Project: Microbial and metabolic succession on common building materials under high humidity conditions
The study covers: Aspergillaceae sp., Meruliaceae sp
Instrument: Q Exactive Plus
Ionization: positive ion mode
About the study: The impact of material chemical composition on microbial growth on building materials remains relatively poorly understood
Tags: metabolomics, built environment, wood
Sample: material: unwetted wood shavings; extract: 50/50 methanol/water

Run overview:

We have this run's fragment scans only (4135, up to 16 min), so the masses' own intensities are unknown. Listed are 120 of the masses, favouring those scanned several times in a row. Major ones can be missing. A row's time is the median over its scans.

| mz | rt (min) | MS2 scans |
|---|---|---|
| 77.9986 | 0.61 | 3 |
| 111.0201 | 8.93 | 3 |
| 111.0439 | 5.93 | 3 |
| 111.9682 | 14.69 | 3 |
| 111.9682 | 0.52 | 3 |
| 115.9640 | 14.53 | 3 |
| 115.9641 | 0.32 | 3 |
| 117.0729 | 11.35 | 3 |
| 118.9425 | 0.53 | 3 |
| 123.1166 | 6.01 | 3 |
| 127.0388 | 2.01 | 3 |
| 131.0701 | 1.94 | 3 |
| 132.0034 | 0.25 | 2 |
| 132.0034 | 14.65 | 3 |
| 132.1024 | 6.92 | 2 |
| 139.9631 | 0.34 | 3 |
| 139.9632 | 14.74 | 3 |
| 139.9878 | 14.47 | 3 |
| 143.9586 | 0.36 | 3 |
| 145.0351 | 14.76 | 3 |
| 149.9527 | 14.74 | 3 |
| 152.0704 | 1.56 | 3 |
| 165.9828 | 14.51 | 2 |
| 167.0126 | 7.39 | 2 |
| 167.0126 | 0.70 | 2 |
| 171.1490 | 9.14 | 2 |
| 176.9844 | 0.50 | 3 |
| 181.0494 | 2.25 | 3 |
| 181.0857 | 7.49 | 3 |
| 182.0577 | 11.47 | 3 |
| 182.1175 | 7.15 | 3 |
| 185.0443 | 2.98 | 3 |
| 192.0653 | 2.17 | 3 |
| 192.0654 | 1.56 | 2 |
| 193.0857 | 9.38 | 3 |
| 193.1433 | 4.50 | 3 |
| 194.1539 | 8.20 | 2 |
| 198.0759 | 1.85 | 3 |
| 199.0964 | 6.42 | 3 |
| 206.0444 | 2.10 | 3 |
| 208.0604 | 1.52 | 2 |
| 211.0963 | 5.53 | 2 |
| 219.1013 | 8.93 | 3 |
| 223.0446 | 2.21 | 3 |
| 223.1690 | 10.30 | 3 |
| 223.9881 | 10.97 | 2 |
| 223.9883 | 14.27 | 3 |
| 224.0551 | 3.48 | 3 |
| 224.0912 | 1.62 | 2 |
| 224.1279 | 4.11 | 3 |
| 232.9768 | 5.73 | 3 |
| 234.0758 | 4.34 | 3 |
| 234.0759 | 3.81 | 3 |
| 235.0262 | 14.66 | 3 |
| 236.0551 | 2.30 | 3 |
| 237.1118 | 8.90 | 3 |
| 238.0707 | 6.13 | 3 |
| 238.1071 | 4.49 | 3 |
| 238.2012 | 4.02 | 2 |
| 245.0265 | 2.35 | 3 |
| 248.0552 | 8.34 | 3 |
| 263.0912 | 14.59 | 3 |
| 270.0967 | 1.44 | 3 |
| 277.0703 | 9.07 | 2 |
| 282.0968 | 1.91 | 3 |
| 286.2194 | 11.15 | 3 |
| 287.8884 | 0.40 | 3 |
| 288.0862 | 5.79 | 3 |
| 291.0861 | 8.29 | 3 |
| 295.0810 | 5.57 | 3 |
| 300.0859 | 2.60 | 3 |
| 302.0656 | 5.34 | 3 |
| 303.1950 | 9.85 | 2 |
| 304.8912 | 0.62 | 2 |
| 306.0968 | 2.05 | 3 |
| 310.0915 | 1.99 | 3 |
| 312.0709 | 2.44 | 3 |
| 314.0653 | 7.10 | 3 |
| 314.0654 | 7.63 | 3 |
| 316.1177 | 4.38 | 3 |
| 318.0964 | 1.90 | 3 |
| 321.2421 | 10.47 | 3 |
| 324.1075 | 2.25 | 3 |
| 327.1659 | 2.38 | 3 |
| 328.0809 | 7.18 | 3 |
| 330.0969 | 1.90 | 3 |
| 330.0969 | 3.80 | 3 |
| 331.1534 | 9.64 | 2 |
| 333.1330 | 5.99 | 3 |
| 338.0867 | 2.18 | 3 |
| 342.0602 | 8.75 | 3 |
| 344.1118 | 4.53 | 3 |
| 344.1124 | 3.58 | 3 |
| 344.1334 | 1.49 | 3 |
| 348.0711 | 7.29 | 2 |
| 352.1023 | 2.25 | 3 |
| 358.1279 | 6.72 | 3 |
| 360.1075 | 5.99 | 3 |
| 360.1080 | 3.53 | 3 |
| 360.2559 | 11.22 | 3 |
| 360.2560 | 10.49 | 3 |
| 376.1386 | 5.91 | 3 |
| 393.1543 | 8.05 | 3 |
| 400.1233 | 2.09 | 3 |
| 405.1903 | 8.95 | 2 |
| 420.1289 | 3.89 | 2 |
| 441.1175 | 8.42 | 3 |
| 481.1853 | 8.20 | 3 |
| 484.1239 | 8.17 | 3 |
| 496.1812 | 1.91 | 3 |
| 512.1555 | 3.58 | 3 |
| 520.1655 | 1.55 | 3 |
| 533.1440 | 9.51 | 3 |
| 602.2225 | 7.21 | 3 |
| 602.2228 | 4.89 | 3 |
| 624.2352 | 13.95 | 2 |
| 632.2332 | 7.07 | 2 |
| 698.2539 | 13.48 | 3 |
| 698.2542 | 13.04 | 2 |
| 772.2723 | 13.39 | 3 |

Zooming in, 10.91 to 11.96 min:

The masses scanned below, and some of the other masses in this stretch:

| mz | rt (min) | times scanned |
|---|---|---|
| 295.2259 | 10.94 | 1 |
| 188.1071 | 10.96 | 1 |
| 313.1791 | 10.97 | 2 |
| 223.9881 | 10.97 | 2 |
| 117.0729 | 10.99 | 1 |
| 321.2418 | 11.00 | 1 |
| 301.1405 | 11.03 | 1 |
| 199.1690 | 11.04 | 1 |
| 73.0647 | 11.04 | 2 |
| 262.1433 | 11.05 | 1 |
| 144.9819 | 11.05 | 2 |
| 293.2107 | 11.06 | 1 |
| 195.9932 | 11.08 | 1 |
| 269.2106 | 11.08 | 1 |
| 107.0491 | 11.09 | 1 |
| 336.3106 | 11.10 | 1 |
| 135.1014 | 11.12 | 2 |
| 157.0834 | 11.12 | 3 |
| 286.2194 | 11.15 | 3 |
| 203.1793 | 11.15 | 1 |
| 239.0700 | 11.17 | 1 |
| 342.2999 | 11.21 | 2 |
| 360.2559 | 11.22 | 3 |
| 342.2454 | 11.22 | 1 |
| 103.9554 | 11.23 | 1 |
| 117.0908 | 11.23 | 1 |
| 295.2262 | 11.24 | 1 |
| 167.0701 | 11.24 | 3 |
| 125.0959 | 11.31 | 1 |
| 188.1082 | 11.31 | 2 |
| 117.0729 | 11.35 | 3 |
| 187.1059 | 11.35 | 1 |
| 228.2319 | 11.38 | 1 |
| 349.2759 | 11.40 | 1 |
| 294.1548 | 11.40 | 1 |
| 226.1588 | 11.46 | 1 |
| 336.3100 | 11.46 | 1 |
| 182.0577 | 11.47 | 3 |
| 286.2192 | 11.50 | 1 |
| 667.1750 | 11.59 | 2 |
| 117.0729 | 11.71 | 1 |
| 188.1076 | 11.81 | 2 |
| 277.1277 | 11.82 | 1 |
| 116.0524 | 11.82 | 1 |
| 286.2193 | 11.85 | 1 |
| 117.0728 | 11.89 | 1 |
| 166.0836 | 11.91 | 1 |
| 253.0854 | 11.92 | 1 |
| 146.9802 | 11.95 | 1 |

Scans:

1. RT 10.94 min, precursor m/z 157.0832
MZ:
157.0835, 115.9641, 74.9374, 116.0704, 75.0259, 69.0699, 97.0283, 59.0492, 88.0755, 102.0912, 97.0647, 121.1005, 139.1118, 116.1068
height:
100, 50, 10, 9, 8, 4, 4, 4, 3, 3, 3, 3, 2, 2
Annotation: The ion is C6H14NaO3+. Another ion of the same compound would help confirm this.

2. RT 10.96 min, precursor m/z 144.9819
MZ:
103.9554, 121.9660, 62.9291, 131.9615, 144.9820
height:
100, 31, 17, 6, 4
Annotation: Reads as inorganic or metal-containing ion. Confidence 0.80.

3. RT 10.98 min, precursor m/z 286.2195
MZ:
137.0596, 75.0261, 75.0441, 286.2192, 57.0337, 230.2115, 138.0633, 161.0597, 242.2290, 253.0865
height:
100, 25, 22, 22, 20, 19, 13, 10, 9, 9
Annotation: Small ions: 75.0441 C3H7O2+, 57.0337 C3H5O+. No formula scored well. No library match.

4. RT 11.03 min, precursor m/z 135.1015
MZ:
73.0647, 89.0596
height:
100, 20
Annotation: [M+H]+ of C6H14O3, probably 2-(2-Ethoxyethoxy)ethanol, CCOCCOCCO. Confidence 0.80. Class: Organooxygen compounds.
Peak formulas, by exact mass:
- m/z 89.0596 C4H9O2+ (loss of C2H6O)
- m/z 73.0647 C4H9O+ from *CCOCC
Candidates for C6H14O3 [M+H]+, with the chance of each:
- 2-(2-Ethoxyethoxy)ethanol, CCOCCOCCO, p=80%
- none of these, p=20%

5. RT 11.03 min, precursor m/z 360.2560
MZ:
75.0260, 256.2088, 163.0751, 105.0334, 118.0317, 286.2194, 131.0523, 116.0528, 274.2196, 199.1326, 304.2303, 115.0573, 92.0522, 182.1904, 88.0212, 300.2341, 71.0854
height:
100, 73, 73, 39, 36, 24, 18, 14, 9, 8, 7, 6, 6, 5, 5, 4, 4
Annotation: Ranked ion formulas (unconfirmed): C19H38NO3S+ 0.89. Top candidate: [M+H]+ of C19H37NO3S. Assuming C19H38NO3S+: peaks explained: 304.2303 C16H34NO2S+, 300.2341 C17H34NOS+, 286.2194 C16H32NOS+, 274.2196 C15H32NOS+, 256.2088 C15H30NS+, 199.1326 C11H19O3+, 182.1904 C12H24N+, 163.0751 C10H11O2+, 131.0523 C6H11OS+, 118.0317 C4H8NOS+, 116.0528 C5H10NS+, 115.0573 C6H11S+, 105.0334 C7H5O+, 92.0522 C3H10NS+, 88.0212 C3H6NS+, 75.0260 C3H7S+, 71.0854 C5H11+. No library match.

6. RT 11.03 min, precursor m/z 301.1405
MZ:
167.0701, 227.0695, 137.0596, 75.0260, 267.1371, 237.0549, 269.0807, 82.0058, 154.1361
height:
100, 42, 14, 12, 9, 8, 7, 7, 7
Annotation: Ion formula probably C16H22NaO4+. Confidence 0.68.
Peak formulas, by exact mass:
- m/z 167.0701 C9H11O3+
- m/z 137.0596 C8H9O2+

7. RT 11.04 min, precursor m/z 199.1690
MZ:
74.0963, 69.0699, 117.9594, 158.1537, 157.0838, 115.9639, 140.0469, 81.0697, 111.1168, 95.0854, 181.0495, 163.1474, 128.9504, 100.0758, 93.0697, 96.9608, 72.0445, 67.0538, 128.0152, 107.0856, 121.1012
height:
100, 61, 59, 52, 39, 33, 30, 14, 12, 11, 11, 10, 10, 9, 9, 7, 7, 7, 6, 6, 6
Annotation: C12H23O2+; most likely C12H22O2 as [M+H]+. No structure assigned. Much of the strong signal is not assigned to this ion.

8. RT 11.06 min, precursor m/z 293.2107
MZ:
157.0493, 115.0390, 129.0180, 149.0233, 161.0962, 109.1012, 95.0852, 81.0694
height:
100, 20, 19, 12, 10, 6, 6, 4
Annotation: The ion is C18H29O3+. A better scan would help confirm this. Much of the strong signal is not assigned to this ion.

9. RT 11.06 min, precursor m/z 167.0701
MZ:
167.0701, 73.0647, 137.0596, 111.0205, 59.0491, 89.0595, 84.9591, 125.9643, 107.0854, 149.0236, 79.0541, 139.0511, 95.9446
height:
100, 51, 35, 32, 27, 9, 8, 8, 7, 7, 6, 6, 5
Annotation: C9H11O3+; most likely C9H10O3 as [M+H]+. No structure assigned.

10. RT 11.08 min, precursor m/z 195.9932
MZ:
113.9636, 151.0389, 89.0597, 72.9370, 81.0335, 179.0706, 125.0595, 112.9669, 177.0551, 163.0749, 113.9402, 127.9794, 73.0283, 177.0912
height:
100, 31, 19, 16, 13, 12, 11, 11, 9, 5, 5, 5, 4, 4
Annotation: Reads as iron adduct ion (FeC6H8N2O2+). Confidence 0.59.

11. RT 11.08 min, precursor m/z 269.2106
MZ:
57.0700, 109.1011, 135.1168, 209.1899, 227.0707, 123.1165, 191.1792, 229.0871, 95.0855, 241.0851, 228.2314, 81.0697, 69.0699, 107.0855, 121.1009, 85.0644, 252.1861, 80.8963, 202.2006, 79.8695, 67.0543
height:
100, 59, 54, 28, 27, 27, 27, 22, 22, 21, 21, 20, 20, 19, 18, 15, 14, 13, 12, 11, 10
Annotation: C16H29O3+; most likely C16H28O3 as [M+H]+. No structure assigned. Confidence 0.79.
Peak formulas, by exact mass:
- m/z 209.1899 C14H25O+ (loss of C2H4O2)
- m/z 191.1792 C14H23+ (loss of C2H6O3)
- m/z 135.1168 C10H15+
- m/z 123.1165 C9H15+
- m/z 121.1009 C9H13+
- m/z 109.1011 C8H13+
- m/z 107.0855 C8H11+
- m/z 95.0855 C7H11+
- m/z 85.0644 C5H9O+
- m/z 81.0697 C6H9+
- m/z 69.0699 C5H9+
- m/z 67.0543 C5H7+
- m/z 57.0700 C4H9+

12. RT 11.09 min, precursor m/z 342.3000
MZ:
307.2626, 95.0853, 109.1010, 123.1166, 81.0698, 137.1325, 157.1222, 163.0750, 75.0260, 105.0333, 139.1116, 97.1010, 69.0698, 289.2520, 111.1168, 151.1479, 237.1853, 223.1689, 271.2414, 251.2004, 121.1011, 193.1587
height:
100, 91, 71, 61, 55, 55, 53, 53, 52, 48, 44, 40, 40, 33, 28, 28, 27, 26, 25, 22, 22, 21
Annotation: C20H40NO3+; most likely C20H36O3 as [M+NH4]+. No structure assigned. Confidence 0.98.
Peak formulas, by exact mass:
- m/z 307.2626 C20H35O2+ (loss of H2O + NH3)
- m/z 289.2520 C20H33O+ (loss of 2 H2O + NH3)
- m/z 271.2414 C20H31+
- m/z 157.1222 C9H17O2+
- m/z 151.1479 C11H19+
- m/z 139.1116 C9H15O+
- m/z 137.1325 C10H17+
- m/z 123.1166 C9H15+
- m/z 121.1011 C9H13+
- m/z 111.1168 C8H15+
- m/z 109.1010 C8H13+
- m/z 105.0333 C7H5O+
- m/z 97.1010 C7H13+
- m/z 95.0853 C7H11+
- m/z 81.0698 C6H9+
- m/z 69.0698 C5H9+

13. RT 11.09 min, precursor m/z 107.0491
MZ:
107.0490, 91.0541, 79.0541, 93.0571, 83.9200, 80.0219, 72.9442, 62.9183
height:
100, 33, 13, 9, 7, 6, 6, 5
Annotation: The ion is C7H7O+.

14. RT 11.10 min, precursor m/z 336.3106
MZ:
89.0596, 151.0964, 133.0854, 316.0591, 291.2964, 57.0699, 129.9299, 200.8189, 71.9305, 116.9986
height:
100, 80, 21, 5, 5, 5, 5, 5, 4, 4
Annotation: [M+NH4]+ of C18H38O4; probably Triethylene Glycol Monododecyl Ether, CCCCCCCCCCCCOCCOCCOCCO or a near isomer. Confidence 0.76.
Peak formulas, by exact mass:
- m/z 151.0964 C6H15O4+
- m/z 57.0699 C4H9+

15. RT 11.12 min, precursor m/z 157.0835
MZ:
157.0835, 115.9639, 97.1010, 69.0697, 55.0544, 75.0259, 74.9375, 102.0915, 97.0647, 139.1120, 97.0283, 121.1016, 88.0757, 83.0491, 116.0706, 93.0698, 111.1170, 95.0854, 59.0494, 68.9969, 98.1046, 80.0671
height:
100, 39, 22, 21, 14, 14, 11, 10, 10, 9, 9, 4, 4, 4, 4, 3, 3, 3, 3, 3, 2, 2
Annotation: Ion formula probably C6H14NaO3+. This spectrum alone may not be enough to confirm it.

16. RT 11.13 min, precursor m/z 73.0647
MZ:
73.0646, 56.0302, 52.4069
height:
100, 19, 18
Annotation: The ion is C4H9O+. A better scan would help confirm this.

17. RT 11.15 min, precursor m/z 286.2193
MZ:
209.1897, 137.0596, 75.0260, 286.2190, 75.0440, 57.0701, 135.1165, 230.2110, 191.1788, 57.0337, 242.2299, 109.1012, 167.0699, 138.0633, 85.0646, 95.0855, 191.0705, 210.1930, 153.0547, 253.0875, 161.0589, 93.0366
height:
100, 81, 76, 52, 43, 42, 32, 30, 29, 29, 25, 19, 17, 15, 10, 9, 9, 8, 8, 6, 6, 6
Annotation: Losses from the precursor: CO2 to 242.2299. Small ions: 109.1012 C8H13+, 95.0855 C7H11+, 85.0646 C5H9O+, 75.0440 C3H7O2+, 57.0701 C4H9+, 57.0337 C3H5O+. No formula scored well. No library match.

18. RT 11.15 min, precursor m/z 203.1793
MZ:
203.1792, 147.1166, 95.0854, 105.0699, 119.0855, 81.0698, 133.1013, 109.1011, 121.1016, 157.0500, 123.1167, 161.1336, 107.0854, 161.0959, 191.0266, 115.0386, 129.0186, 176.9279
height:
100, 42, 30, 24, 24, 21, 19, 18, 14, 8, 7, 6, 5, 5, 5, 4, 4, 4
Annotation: The ion is C15H23+. Confidence 1.00.
Peak formulas, by exact mass:
- m/z 203.1792 C15H23+ (precursor)
- m/z 147.1166 C11H15+ (loss of C4H8)
- m/z 133.1013 C10H13+ (loss of C5H10)
- m/z 123.1167 C9H15+ (loss of C6H8)
- m/z 121.1016 C9H13+ (loss of C6H10)
- m/z 119.0855 C9H11+ (loss of C6H12)
- m/z 109.1011 C8H13+ (loss of C7H10)
- m/z 107.0854 C8H11+ (loss of C7H12)
- m/z 105.0699 C8H9+ (loss of C7H14)
- m/z 95.0854 C7H11+
- m/z 81.0698 C6H9+

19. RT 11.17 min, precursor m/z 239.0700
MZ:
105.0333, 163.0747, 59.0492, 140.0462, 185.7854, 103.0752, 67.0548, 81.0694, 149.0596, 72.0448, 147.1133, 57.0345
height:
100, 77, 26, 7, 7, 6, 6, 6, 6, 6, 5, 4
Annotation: The ion is C15H11O3+.

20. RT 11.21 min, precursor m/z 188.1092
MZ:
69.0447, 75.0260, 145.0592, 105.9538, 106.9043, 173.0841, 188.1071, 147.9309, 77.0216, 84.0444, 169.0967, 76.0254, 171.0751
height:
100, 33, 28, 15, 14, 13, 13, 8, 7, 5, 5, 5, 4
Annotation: Small ions: 84.0444 C4H6NO+. No formula scored well. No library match.

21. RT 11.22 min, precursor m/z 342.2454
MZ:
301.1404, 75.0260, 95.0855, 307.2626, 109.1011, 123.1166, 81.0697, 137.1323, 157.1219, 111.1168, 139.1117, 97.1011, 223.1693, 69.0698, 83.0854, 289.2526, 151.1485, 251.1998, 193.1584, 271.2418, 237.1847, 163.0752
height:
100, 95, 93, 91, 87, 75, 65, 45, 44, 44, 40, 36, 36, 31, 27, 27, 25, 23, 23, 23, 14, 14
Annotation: Small ions: 151.1485 C11H19+, 139.1117 C9H15O+, 137.1323 C10H17+, 123.1166 C9H15+, 111.1168 C8H15+, 109.1011 C8H13+, 97.1011 C7H13+, 95.0855 C7H11+, 83.0854 C6H11+, 81.0697 C6H9+, 69.0698 C5H9+. No formula scored well. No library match.

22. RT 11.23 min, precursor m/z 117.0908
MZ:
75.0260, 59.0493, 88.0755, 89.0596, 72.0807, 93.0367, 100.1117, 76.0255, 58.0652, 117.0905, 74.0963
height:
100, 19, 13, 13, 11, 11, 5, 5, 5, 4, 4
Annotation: The ion is C6H13O2+. Another ion of the same compound would help confirm this. Much of the strong signal is not assigned to this ion.

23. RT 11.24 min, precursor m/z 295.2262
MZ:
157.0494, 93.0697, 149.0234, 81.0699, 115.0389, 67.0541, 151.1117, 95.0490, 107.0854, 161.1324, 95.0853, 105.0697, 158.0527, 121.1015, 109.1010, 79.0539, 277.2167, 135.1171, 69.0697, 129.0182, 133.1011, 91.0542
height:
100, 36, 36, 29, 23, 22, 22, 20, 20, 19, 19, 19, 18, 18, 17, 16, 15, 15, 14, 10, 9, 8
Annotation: Ion formula probably C18H31O3+. Confidence 0.80.
Peak formulas, by exact mass:
- m/z 277.2167 C18H29O2+ (loss of H2O)
- m/z 161.1324 C12H17+
- m/z 151.1117 C10H15O+
- m/z 135.1171 C10H15+
- m/z 133.1011 C10H13+
- m/z 121.1015 C9H13+
- m/z 115.0389 C5H7O3+
- m/z 109.1010 C8H13+
- m/z 107.0854 C8H11+
- m/z 105.0697 C8H9+
- m/z 95.0853 C7H11+
- m/z 95.0490 C6H7O+
- m/z 93.0697 C7H9+
- m/z 91.0542 C7H7+
- m/z 81.0699 C6H9+
- m/z 79.0539 C6H7+
- m/z 69.0697 C5H9+
- m/z 67.0541 C5H7+

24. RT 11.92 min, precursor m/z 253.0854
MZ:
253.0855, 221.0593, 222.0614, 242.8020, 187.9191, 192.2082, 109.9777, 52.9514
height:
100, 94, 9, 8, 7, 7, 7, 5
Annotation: Ion formula probably C16H13O3+. Confidence 0.84.
Peak formulas, by exact mass:
- m/z 253.0855 C16H13O3+ (precursor)
- m/z 221.0593 C15H9O2+ (loss of CH4O)

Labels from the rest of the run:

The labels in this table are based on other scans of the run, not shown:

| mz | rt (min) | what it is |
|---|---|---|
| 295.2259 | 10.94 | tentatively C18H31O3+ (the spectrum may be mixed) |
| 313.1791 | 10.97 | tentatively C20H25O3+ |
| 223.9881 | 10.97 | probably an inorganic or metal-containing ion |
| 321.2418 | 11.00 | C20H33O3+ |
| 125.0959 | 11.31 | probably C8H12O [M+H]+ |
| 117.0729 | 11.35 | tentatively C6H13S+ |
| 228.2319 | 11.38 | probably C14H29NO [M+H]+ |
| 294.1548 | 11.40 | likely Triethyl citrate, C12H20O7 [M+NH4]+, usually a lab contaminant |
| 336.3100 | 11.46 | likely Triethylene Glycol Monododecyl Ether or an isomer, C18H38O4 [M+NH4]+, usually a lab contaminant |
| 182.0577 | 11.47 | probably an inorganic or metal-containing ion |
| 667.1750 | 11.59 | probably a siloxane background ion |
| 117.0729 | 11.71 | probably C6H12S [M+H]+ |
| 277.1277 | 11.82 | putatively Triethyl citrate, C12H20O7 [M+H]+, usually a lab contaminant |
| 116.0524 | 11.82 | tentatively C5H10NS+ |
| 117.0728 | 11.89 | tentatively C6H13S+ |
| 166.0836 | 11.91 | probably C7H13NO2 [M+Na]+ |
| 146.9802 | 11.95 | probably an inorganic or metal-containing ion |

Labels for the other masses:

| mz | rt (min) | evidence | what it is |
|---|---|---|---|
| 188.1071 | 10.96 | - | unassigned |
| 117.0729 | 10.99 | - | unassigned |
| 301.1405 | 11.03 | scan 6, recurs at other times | tentatively C16H22NaO4+ (perhaps background, or a peak's tail) |
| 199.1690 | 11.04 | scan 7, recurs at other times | probably C12H22O2 [M+H]+ (the spectrum may be mixed) (perhaps background, or a peak's tail) |
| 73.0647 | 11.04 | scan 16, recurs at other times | probably C4H9O+ (perhaps background, or a peak's tail) |
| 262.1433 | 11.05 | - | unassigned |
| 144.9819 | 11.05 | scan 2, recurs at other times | probably an inorganic or metal-containing ion (perhaps background, or a peak's tail) |
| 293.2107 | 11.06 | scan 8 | probably C18H29O3+ (the spectrum may be mixed) |
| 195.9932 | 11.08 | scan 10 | probably an iron adduct ion |
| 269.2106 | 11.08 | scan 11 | probably C16H28O3 [M+H]+ |
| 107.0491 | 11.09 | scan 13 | probably C7H7O+ |
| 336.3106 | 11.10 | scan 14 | likely Triethylene Glycol Monododecyl Ether or an isomer, C18H38O4 [M+NH4]+, usually a lab contaminant |
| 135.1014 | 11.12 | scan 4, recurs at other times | likely 2-(2-Ethoxyethoxy)ethanol, C6H14O3 [M+H]+, usually a lab contaminant (perhaps background, or a peak's tail) |
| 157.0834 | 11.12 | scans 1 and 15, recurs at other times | probably C6H14NaO3+ (perhaps background, or a peak's tail) |
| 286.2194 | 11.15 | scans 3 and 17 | unassigned |
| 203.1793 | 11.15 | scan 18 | C15H23+ |
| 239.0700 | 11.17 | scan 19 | probably C15H11O3+ |
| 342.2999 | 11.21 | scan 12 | probably C20H36O3 [M+NH4]+ |
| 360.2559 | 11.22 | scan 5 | unassigned |
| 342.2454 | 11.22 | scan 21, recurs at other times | unassigned (perhaps background, or a peak's tail) |
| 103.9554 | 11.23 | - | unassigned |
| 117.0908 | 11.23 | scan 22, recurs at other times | probably C6H13O2+ (the spectrum may be mixed) (perhaps background, or a peak's tail) |
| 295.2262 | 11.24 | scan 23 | tentatively C18H31O3+ |
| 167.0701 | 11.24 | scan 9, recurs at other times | probably C9H10O3 [M+H]+ (perhaps background, or a peak's tail) |
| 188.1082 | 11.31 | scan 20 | unassigned |
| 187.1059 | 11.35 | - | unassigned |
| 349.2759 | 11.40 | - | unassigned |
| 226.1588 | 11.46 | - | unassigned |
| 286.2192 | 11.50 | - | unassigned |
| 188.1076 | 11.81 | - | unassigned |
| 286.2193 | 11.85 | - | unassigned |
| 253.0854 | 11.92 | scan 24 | tentatively C16H13O3+ |